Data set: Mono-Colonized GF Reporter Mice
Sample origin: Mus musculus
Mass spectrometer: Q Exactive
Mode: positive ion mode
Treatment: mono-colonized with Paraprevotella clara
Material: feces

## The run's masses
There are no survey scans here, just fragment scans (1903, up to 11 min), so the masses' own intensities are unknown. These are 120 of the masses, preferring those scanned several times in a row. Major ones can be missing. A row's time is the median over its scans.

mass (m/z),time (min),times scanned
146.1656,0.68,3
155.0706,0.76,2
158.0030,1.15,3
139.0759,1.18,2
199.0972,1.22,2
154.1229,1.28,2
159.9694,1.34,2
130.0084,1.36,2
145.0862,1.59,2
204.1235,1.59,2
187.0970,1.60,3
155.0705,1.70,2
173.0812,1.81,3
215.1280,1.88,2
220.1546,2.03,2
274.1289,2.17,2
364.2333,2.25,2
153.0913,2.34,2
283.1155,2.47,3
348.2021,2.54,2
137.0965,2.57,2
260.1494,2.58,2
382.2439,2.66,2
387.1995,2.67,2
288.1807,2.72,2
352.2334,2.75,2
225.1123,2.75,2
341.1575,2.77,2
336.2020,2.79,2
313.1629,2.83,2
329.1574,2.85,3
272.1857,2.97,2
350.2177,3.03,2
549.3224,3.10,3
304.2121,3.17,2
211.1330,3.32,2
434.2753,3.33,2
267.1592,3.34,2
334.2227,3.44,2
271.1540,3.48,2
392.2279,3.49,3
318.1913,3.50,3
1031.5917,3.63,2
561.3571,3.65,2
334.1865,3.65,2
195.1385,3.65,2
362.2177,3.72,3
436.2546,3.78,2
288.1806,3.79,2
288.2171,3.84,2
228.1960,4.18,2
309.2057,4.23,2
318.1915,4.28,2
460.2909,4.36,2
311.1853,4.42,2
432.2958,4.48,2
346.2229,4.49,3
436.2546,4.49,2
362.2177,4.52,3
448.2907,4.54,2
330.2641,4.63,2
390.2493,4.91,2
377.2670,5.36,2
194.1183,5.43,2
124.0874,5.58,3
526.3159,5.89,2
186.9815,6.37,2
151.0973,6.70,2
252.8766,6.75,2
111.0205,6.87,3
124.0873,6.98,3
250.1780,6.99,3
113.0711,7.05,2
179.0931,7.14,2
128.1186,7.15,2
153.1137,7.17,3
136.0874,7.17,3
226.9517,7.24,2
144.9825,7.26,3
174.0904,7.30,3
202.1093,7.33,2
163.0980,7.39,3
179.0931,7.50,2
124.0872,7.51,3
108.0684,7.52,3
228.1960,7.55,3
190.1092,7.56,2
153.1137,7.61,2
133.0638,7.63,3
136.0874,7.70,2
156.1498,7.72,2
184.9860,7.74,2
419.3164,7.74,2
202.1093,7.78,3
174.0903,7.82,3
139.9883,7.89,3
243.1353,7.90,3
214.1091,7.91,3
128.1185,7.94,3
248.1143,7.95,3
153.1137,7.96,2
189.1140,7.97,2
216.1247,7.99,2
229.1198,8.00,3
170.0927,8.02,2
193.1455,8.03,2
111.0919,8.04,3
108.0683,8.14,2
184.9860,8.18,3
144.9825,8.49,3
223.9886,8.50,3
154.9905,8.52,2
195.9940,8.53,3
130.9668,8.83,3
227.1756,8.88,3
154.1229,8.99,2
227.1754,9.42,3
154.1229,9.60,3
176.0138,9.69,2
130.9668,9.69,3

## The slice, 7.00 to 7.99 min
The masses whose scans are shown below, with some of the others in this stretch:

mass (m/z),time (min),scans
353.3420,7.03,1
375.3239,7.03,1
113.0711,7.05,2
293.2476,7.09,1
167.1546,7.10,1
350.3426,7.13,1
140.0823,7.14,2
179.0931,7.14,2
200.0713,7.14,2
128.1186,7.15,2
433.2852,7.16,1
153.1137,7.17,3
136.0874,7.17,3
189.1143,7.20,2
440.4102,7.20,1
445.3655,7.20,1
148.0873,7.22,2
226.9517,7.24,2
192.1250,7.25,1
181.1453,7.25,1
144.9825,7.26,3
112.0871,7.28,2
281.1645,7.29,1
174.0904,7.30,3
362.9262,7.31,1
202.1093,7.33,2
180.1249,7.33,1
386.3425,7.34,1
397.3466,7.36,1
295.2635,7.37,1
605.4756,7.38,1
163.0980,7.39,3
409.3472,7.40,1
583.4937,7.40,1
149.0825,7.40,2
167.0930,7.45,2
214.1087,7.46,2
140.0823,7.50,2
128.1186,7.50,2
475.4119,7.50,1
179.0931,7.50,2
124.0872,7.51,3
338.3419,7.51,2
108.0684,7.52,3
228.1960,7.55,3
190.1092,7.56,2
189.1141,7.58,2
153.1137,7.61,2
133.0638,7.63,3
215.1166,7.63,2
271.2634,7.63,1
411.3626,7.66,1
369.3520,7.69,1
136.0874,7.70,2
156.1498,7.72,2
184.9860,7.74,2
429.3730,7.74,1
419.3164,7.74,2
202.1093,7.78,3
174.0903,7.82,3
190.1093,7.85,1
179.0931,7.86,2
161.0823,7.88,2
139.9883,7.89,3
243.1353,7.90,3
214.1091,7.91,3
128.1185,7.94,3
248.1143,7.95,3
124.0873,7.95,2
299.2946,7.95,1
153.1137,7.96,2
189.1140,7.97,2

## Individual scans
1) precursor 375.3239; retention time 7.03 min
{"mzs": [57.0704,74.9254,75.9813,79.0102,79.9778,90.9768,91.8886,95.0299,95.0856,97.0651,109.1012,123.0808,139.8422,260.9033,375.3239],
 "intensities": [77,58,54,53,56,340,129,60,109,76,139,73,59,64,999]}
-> Ion formula C23H44NaO2+; adduct and structure open. This ion alone may not settle the call.

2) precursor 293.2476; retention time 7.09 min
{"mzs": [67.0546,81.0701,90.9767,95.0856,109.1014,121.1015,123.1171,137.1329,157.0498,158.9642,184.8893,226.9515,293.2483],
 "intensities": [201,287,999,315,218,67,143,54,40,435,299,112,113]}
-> Ion formula C19H33O2+; adduct and structure open. Some main peaks are unassigned, so the spectrum may be mixed.

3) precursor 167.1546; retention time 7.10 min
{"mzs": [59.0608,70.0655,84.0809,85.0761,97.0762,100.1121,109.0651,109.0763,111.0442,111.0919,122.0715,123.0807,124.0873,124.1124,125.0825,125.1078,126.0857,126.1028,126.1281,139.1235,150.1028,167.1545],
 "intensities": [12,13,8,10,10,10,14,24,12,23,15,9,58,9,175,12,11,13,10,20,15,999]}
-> Ion formula probably C10H19N2+. The call may need more than this one scan.

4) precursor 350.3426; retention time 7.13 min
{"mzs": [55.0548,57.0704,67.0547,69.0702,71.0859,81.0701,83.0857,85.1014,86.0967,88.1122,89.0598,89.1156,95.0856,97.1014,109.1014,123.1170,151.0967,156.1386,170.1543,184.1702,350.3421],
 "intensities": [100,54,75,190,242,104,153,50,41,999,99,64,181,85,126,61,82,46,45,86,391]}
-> Tentative: *NCCCCC with * = one 18:2 acyl chain (C23H43NO, [M+H]+).
Peak formulas, by exact mass:
55.0548 = C4H7+
57.0704 = C4H9+
67.0547 = C5H7+
69.0702 = C5H9+
71.0859 = C5H11+
81.0701 = C6H9+
83.0857 = C6H11+
85.1014 = C6H13+
86.0967 = C5H12N+
88.1122 = C5H14N+
95.0856 = C7H11+
97.1014 = C7H13+
109.1014 = C8H13+
123.1170 = C9H15+
156.1386 = C9H18NO+
170.1543 = C10H20NO+
184.1702 = C11H22NO+
350.3421 = C23H44NO+ (precursor)

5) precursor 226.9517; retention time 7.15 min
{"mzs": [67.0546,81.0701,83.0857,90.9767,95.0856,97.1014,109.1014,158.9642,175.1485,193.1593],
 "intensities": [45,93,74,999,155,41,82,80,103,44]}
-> Reads as salt cluster ion.

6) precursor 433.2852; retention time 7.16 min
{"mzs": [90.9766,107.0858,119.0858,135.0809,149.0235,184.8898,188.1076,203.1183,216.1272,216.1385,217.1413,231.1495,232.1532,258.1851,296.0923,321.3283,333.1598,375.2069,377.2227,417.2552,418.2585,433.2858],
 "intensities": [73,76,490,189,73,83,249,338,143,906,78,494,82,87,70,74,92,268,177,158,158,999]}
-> Likely CCOc1ccc2c(c1)C(C)=CC(C)(C)N2c1cc(OCC)cc2c1NC(C)(C)C=C2C (C28H36N2O2, [M+H]+).
Peak formulas, by exact mass:
107.0858 = C8H11+
119.0858 = C9H11+
135.0809 = C9H11O+
188.1076 = C12H14NO+
203.1183 = C12H15N2O+
216.1385 = C14H18NO+
231.1495 = C14H19N2O+
258.1851 = C17H24NO+
333.1598 = C21H21N2O2+
375.2069 = C24H27N2O2+ loss of C4H10
377.2227 = C24H29N2O2+ loss of C4H8
417.2552 = C27H33N2O2+ loss of CH4
433.2858 = C28H37N2O2+ (precursor)
Candidates for C28H36N2O2 [M+H]+, with the chance of each:
CCOc1ccc2c(c1)C(C)=CC(C)(C)N2c1cc(OCC)cc2c1NC(C)(C)C=C2C, p=0.74
other, p=0.26

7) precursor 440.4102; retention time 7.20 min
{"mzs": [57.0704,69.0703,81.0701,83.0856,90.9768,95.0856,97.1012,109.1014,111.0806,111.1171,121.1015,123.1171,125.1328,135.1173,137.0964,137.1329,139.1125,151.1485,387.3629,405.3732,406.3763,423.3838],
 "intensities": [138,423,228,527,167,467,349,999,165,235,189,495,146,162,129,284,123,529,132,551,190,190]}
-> Ion formula C27H54NO3+; adduct and structure open.
Peak formulas, by exact mass:
57.0704 = C4H9+
69.0703 = C5H9+
81.0701 = C6H9+
83.0856 = C6H11+
95.0856 = C7H11+
97.1012 = C7H13+
109.1014 = C8H13+
111.0806 = C7H11O+
111.1171 = C8H15+
123.1171 = C9H15+
125.1328 = C9H17+
135.1173 = C10H15+
137.0964 = C9H13O+
137.1329 = C10H17+
139.1125 = C9H15O+
151.1485 = C11H19+
387.3629 = C27H47O+ loss of 2 H2O + NH3
405.3732 = C27H49O2+ loss of H2O + NH3
423.3838 = C27H51O3+ loss of NH3

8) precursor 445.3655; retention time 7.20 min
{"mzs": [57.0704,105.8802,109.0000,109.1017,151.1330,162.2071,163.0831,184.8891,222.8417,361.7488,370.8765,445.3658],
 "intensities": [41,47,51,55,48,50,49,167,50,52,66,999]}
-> Ion formula C27H50NaO3+; adduct and structure open. This ion alone may not settle the call.

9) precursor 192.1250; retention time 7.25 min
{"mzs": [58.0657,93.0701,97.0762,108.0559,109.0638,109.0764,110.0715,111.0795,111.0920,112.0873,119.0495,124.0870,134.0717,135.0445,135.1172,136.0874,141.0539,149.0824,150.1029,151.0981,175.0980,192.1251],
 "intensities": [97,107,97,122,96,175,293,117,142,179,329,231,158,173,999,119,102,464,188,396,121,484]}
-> Ion formula probably C9H14N5+.
Peak formulas, by exact mass:
58.0657 = C3H8N+
97.0762 = C5H9N2+ loss of C4H5N3
108.0559 = C5H6N3+ loss of C4H8N2
109.0764 = C6H9N2+ loss of C3H5N3
110.0715 = C5H8N3+ loss of C4H6N2
111.0920 = C6H11N2+ loss of C3H3N3
112.0873 = C5H10N3+ loss of C4H4N2
124.0870 = C6H10N3+ loss of C3H4N2
134.0717 = C7H8N3+ loss of C2H6N2
136.0874 = C7H10N3+ loss of C2H4N2
149.0824 = C7H9N4+ loss of C2H5N
150.1029 = C8H12N3+ loss of CH2N2
151.0981 = C7H11N4+ loss of C2H3N
175.0980 = C9H11N4+ loss of NH3
192.1251 = C9H14N5+ (precursor)

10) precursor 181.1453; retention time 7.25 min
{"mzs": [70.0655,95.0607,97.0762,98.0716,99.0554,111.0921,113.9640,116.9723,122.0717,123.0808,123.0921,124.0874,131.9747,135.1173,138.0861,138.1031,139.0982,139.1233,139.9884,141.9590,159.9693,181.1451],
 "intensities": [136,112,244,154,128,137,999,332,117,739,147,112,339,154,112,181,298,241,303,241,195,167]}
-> Ion formula probably C9H17N4+. The call may need more than this one scan. Some main peaks are unassigned, so the spectrum may be mixed.

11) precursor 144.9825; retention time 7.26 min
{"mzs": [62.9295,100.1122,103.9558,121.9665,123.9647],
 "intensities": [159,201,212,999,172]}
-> Reads as inorganic or metal-containing ion.

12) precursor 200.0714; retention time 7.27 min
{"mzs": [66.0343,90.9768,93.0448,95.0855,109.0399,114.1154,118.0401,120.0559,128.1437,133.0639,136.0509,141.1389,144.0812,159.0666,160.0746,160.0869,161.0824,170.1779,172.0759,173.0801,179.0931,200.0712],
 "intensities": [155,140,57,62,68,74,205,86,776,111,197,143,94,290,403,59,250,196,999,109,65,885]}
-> Losses from the precursor: CO to 172.0759. Small ions: 159.0666 C8H7N4+, 144.0812 C10H10N+, 120.0559 C6H6N3+, 93.0448 C5H5N2+, 66.0343 C4H4N+.

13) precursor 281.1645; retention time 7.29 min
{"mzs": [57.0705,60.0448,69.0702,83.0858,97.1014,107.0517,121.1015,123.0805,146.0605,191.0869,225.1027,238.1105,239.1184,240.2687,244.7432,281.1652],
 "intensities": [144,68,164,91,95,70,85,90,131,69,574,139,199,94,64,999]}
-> Ion formula probably C18H21N2O+. A better scan would help confirm this.
Peak formulas, by exact mass:
57.0705 = C4H9+
60.0448 = C2H6NO+
69.0702 = C5H9+
83.0858 = C6H11+
97.1014 = C7H13+
146.0605 = C9H8NO+
191.0869 = C15H11+ loss of C3H10N2O
225.1027 = C14H13N2O+ loss of C4H8
238.1105 = C15H14N2O+•
239.1184 = C15H15N2O+ loss of C3H6
281.1652 = C18H21N2O+ (precursor)

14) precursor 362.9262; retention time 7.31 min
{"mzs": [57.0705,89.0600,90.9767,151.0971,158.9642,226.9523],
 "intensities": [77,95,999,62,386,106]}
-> Reads as salt cluster ion.

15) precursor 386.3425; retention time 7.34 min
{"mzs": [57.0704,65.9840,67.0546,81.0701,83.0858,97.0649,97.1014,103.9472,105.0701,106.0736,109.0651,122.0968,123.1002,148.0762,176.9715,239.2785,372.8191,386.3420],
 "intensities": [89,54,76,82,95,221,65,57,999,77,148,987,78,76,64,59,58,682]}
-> A weak lead: FA 18:1 amide of phenethylamine, C26H43NO, [M+H]+.
Peak formulas, by exact mass:
57.0704 = C4H9+
67.0546 = C5H7+
81.0701 = C6H9+
83.0858 = C6H11+
97.0649 = C6H9O+
97.1014 = C7H13+
105.0701 = C8H9+
109.0651 = C7H9O+
122.0968 = C8H12N+
148.0762 = C9H10NO+
386.3420 = C26H44NO+ (precursor)

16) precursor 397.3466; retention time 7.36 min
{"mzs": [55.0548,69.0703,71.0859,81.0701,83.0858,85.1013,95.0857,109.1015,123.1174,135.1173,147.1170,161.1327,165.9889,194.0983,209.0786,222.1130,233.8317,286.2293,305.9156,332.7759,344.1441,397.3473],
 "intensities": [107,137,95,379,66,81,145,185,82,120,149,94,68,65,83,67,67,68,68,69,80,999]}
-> Ion formula C28H45O+; adduct and structure open.
Peak formulas, by exact mass:
55.0548 = C4H7+
69.0703 = C5H9+
71.0859 = C5H11+
81.0701 = C6H9+
83.0858 = C6H11+
85.1013 = C6H13+
95.0857 = C7H11+
109.1015 = C8H13+
123.1174 = C9H15+
135.1173 = C10H15+
147.1170 = C11H15+
161.1327 = C12H17+
286.2293 = C20H30O+•
397.3473 = C28H45O+ (precursor)
Candidates, with the chance of each:
Cholesterol Formate, CC(C)CCCC(C)C1CCC2C3CC=C4CC(OC=O)CCC4(C)C3CCC12C as [M+H-H2O]+, p=0.07
CC(C)C(C)C=CC(C)C1CCC2C3CC(=O)C45CC4CCC5(C)C3CCC12C as [M+H]+, p=0.05
CC(C)C(C)C=CC(C)C1CCC2C3CC(=O)C4CC=CCC4(C)C3CCC12C as [M+H]+, p=0.04
other, p=0.84

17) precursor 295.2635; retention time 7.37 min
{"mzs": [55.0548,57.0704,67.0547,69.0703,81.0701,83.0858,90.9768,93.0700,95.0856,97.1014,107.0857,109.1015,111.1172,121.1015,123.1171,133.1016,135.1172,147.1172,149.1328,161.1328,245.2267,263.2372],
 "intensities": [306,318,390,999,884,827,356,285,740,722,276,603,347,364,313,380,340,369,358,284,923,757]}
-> A weak lead: FA 18:1;O methyl ester, C19H36O3, [M+H-H2O]+.
Peak formulas, by exact mass:
55.0548 = C4H7+
57.0704 = C4H9+
67.0547 = C5H7+
69.0703 = C5H9+
81.0701 = C6H9+
83.0858 = C6H11+
93.0700 = C7H9+
95.0856 = C7H11+
97.1014 = C7H13+
107.0857 = C8H11+
109.1015 = C8H13+
111.1172 = C8H15+
123.1171 = C9H15+
133.1016 = C10H13+
135.1172 = C10H15+
147.1172 = C11H15+
149.1328 = C11H17+
161.1328 = C12H17+
245.2267 = C18H29+
263.2372 = C18H31O+ loss of CH4O

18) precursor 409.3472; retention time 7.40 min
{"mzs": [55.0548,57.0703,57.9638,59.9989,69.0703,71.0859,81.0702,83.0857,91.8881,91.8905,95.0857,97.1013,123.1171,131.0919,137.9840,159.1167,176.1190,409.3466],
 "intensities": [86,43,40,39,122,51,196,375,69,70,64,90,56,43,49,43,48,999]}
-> Ion formula C29H45O+; adduct and structure open.
Peak formulas, by exact mass:
55.0548 = C4H7+
57.0703 = C4H9+
69.0703 = C5H9+
71.0859 = C5H11+
81.0702 = C6H9+
83.0857 = C6H11+
95.0857 = C7H11+
97.1013 = C7H13+
123.1171 = C9H15+
159.1167 = C12H15+
176.1190 = C12H16O+•
409.3466 = C29H45O+ (precursor)

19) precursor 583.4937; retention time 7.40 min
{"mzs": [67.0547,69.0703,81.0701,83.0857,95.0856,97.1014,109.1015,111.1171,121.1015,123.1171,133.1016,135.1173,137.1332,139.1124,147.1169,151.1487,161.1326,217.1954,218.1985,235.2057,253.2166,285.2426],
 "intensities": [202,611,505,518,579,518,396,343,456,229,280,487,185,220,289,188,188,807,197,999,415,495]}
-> Ranked ion formulas (unconfirmed): C35H67O6+, score 0.90. The first would be C35H66O6 as [M+H]+. Assuming C35H67O6+: assigned ions: 285.2426 C17H33O3+, 253.2166 C16H29O2+, 235.2057 C16H27O+, 217.1954 C16H25+, 161.1326 C12H17+, 151.1487 C11H19+, 147.1169 C11H15+, 139.1124 C9H15O+, 137.1332 C10H17+, 135.1173 C10H15+, 133.1016 C10H13+, 123.1171 C9H15+, 111.1171 C8H15+, 109.1015 C8H13+, 97.1014 C7H13+, 95.0856 C7H11+, 83.0857 C6H11+, 81.0701 C6H9+, 69.0703 C5H9+, 67.0547 C5H7+.

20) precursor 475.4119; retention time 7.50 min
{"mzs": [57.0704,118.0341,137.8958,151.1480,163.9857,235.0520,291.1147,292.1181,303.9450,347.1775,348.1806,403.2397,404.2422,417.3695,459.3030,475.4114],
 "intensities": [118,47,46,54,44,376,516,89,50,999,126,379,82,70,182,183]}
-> Small ions: 151.1480 C11H19+, 57.0704 C4H9+.

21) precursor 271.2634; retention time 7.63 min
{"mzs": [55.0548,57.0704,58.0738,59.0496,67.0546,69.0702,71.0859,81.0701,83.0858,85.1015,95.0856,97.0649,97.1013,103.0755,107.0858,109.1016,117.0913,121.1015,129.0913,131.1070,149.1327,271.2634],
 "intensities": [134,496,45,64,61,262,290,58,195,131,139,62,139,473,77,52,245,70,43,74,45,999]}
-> Likely formula C17H34O2 ([M+H]+, ion C17H35O2+).
Peak formulas, by exact mass:
55.0548 = C4H7+
57.0704 = C4H9+
59.0496 = C3H7O+
67.0546 = C5H7+
69.0702 = C5H9+
71.0859 = C5H11+
81.0701 = C6H9+
83.0858 = C6H11+
85.1015 = C6H13+
95.0856 = C7H11+
97.0649 = C6H9O+
97.1013 = C7H13+
103.0755 = C5H11O2+
107.0858 = C8H11+
109.1016 = C8H13+
117.0913 = C6H13O2+
129.0913 = C7H13O2+
131.1070 = C7H15O2+
149.1327 = C11H17+
271.2634 = C17H35O2+ (precursor)
Candidates for C17H34O2 [M+H]+, with the chance of each:
Methyl hexadecanoate, CCCCCCCCCCCCCCCC(=O)OC, p=0.38
other, p=0.62

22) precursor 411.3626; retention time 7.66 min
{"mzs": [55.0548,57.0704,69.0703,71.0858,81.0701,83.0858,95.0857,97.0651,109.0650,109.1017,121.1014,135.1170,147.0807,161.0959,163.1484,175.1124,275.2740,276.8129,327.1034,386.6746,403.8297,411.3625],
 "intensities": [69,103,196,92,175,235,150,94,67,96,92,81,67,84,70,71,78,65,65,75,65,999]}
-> Ion formula C29H47O+; adduct and structure open.
Peak formulas, by exact mass:
55.0548 = C4H7+
57.0704 = C4H9+
69.0703 = C5H9+
71.0858 = C5H11+
81.0701 = C6H9+
83.0858 = C6H11+
95.0857 = C7H11+
97.0651 = C6H9O+
109.0650 = C7H9O+
109.1017 = C8H13+
135.1170 = C10H15+
147.0807 = C10H11O+
161.0959 = C11H13O+
163.1484 = C12H19+
175.1124 = C12H15O+
275.2740 = C20H35+
411.3625 = C29H47O+ (precursor)
Candidates for C29H46O [M+H]+, with the chance of each:
CCC(CCC(C)C1CCC2C3CC=C4CC(=O)C=CC4(C)C3CCC12C)C(C)C, p=0.15
Stigmasta-3,5-dien-7-one, CCC(CCC(C)C1CCC2C3C(=O)C=C4C=CCCC4(C)C3CCC12C)C(C)C, p=0.11
other, p=0.74

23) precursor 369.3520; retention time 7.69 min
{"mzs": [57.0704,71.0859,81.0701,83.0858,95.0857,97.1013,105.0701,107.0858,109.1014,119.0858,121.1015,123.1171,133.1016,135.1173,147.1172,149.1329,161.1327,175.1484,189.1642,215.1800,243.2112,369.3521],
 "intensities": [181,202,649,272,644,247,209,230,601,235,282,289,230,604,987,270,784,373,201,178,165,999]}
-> Ion formula C27H45+; adduct and structure open.
Peak formulas, by exact mass:
57.0704 = C4H9+
71.0859 = C5H11+
81.0701 = C6H9+
83.0858 = C6H11+
95.0857 = C7H11+
97.1013 = C7H13+
105.0701 = C8H9+
107.0858 = C8H11+
109.1014 = C8H13+
119.0858 = C9H11+
123.1171 = C9H15+
133.1016 = C10H13+
135.1173 = C10H15+
147.1172 = C11H15+
149.1329 = C11H17+
161.1327 = C12H17+
175.1484 = C13H19+
189.1642 = C14H21+
215.1800 = C16H23+
243.2112 = C18H27+
369.3521 = C27H45+ (precursor)

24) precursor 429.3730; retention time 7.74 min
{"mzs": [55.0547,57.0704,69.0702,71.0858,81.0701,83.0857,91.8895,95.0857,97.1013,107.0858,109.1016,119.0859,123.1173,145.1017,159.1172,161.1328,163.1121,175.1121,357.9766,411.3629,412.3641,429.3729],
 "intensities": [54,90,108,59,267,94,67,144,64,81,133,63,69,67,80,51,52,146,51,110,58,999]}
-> Ion formula C29H49O2+; adduct and structure open.
Peak formulas, by exact mass:
55.0547 = C4H7+
57.0704 = C4H9+
69.0702 = C5H9+
71.0858 = C5H11+
81.0701 = C6H9+
83.0857 = C6H11+
95.0857 = C7H11+
97.1013 = C7H13+
107.0858 = C8H11+
109.1016 = C8H13+
119.0859 = C9H11+
123.1173 = C9H15+
145.1017 = C11H13+
159.1172 = C12H15+
161.1328 = C12H17+
163.1121 = C11H15O+
175.1121 = C12H15O+
411.3629 = C29H47O+ loss of H2O
429.3729 = C29H49O2+ (precursor)

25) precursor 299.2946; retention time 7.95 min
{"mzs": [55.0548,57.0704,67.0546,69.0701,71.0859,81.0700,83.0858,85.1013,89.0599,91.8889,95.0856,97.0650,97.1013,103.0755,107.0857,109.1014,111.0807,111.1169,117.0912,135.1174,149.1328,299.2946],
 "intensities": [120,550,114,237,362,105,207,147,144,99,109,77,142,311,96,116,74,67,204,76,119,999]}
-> Likely formula C19H38O2 ([M+H]+, ion C19H39O2+).
Peak formulas, by exact mass:
55.0548 = C4H7+
57.0704 = C4H9+
67.0546 = C5H7+
69.0701 = C5H9+
71.0859 = C5H11+
81.0700 = C6H9+
83.0858 = C6H11+
85.1013 = C6H13+
95.0856 = C7H11+
97.0650 = C6H9O+
97.1013 = C7H13+
103.0755 = C5H11O2+
107.0857 = C8H11+
109.1014 = C8H13+
111.0807 = C7H11O+
111.1169 = C8H15+
117.0912 = C6H13O2+
135.1174 = C10H15+
149.1328 = C11H17+
299.2946 = C19H39O2+ (precursor)

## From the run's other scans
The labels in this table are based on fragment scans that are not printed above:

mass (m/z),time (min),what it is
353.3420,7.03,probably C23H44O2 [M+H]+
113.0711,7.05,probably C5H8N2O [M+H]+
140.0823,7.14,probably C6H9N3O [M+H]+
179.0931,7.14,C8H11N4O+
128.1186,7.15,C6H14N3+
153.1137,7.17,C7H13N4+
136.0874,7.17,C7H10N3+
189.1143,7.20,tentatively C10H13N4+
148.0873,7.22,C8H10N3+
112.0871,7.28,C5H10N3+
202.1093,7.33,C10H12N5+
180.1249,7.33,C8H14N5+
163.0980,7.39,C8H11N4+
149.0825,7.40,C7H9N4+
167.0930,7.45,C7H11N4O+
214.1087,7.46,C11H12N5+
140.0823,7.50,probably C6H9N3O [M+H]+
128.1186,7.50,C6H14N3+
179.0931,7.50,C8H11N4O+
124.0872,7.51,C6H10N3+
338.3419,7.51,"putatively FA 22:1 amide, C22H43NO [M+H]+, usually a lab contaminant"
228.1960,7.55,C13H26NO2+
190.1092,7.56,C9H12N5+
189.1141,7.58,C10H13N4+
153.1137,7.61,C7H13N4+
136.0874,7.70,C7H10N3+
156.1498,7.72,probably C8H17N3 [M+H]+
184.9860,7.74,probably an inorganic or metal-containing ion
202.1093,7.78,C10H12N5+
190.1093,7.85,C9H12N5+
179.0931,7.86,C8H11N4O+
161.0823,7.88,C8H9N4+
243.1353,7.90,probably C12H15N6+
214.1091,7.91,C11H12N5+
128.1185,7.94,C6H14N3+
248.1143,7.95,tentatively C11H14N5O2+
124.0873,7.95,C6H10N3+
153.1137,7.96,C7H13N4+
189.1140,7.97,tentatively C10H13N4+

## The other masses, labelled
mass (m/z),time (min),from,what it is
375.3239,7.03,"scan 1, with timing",probably [M+Na]+ of the molecule that gives 353.3420 (C23H44O2)
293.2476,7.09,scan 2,probably C19H33O2+ (the spectrum may be mixed)
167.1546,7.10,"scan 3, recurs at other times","tentatively C10H19N2+ (perhaps background, or a peak's tail)"
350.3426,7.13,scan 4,probably C23H43NO [M+H]+
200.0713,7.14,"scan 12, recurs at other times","unassigned (perhaps background, or a peak's tail)"
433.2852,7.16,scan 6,"likely CCOc1ccc2c(c1)C(C)=CC(C)(C)N2c1cc(OCC)cc2c1NC(C)(C)C=C2C, C28H36N2O2 [M+H]+, usually a lab contaminant"
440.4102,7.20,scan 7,C27H54NO3+
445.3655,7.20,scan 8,probably C27H50NaO3+
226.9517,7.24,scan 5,probably a salt cluster ion
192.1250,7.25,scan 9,tentatively C9H14N5+
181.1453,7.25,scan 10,tentatively C9H17N4+ (the spectrum may be mixed)
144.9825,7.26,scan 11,probably an inorganic or metal-containing ion
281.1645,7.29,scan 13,tentatively C18H21N2O+
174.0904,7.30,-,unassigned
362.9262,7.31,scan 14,probably a salt cluster ion
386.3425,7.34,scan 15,"tentatively FA 18:1 amide of phenethylamine, C26H43NO [M+H]+"
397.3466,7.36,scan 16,C28H45O+
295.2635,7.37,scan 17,"tentatively FA 18:1;O methyl ester, C19H36O3 [M+H-H2O]+"
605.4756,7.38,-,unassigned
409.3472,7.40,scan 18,C29H45O+
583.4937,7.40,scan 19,unassigned
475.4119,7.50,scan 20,unassigned
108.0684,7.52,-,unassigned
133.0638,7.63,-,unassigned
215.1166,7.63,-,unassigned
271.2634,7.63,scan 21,probably C17H34O2 [M+H]+
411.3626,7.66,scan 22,C29H47O+
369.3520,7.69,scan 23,C27H45+
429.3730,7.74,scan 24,C29H49O2+
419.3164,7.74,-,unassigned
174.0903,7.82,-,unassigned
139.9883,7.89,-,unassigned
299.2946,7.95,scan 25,probably C19H38O2 [M+H]+

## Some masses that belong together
- At 7.03 min, 2 masses probably come from one molecule, C23H44O2: 353.3420 [M+H]+ and 375.3239 [M+Na]+.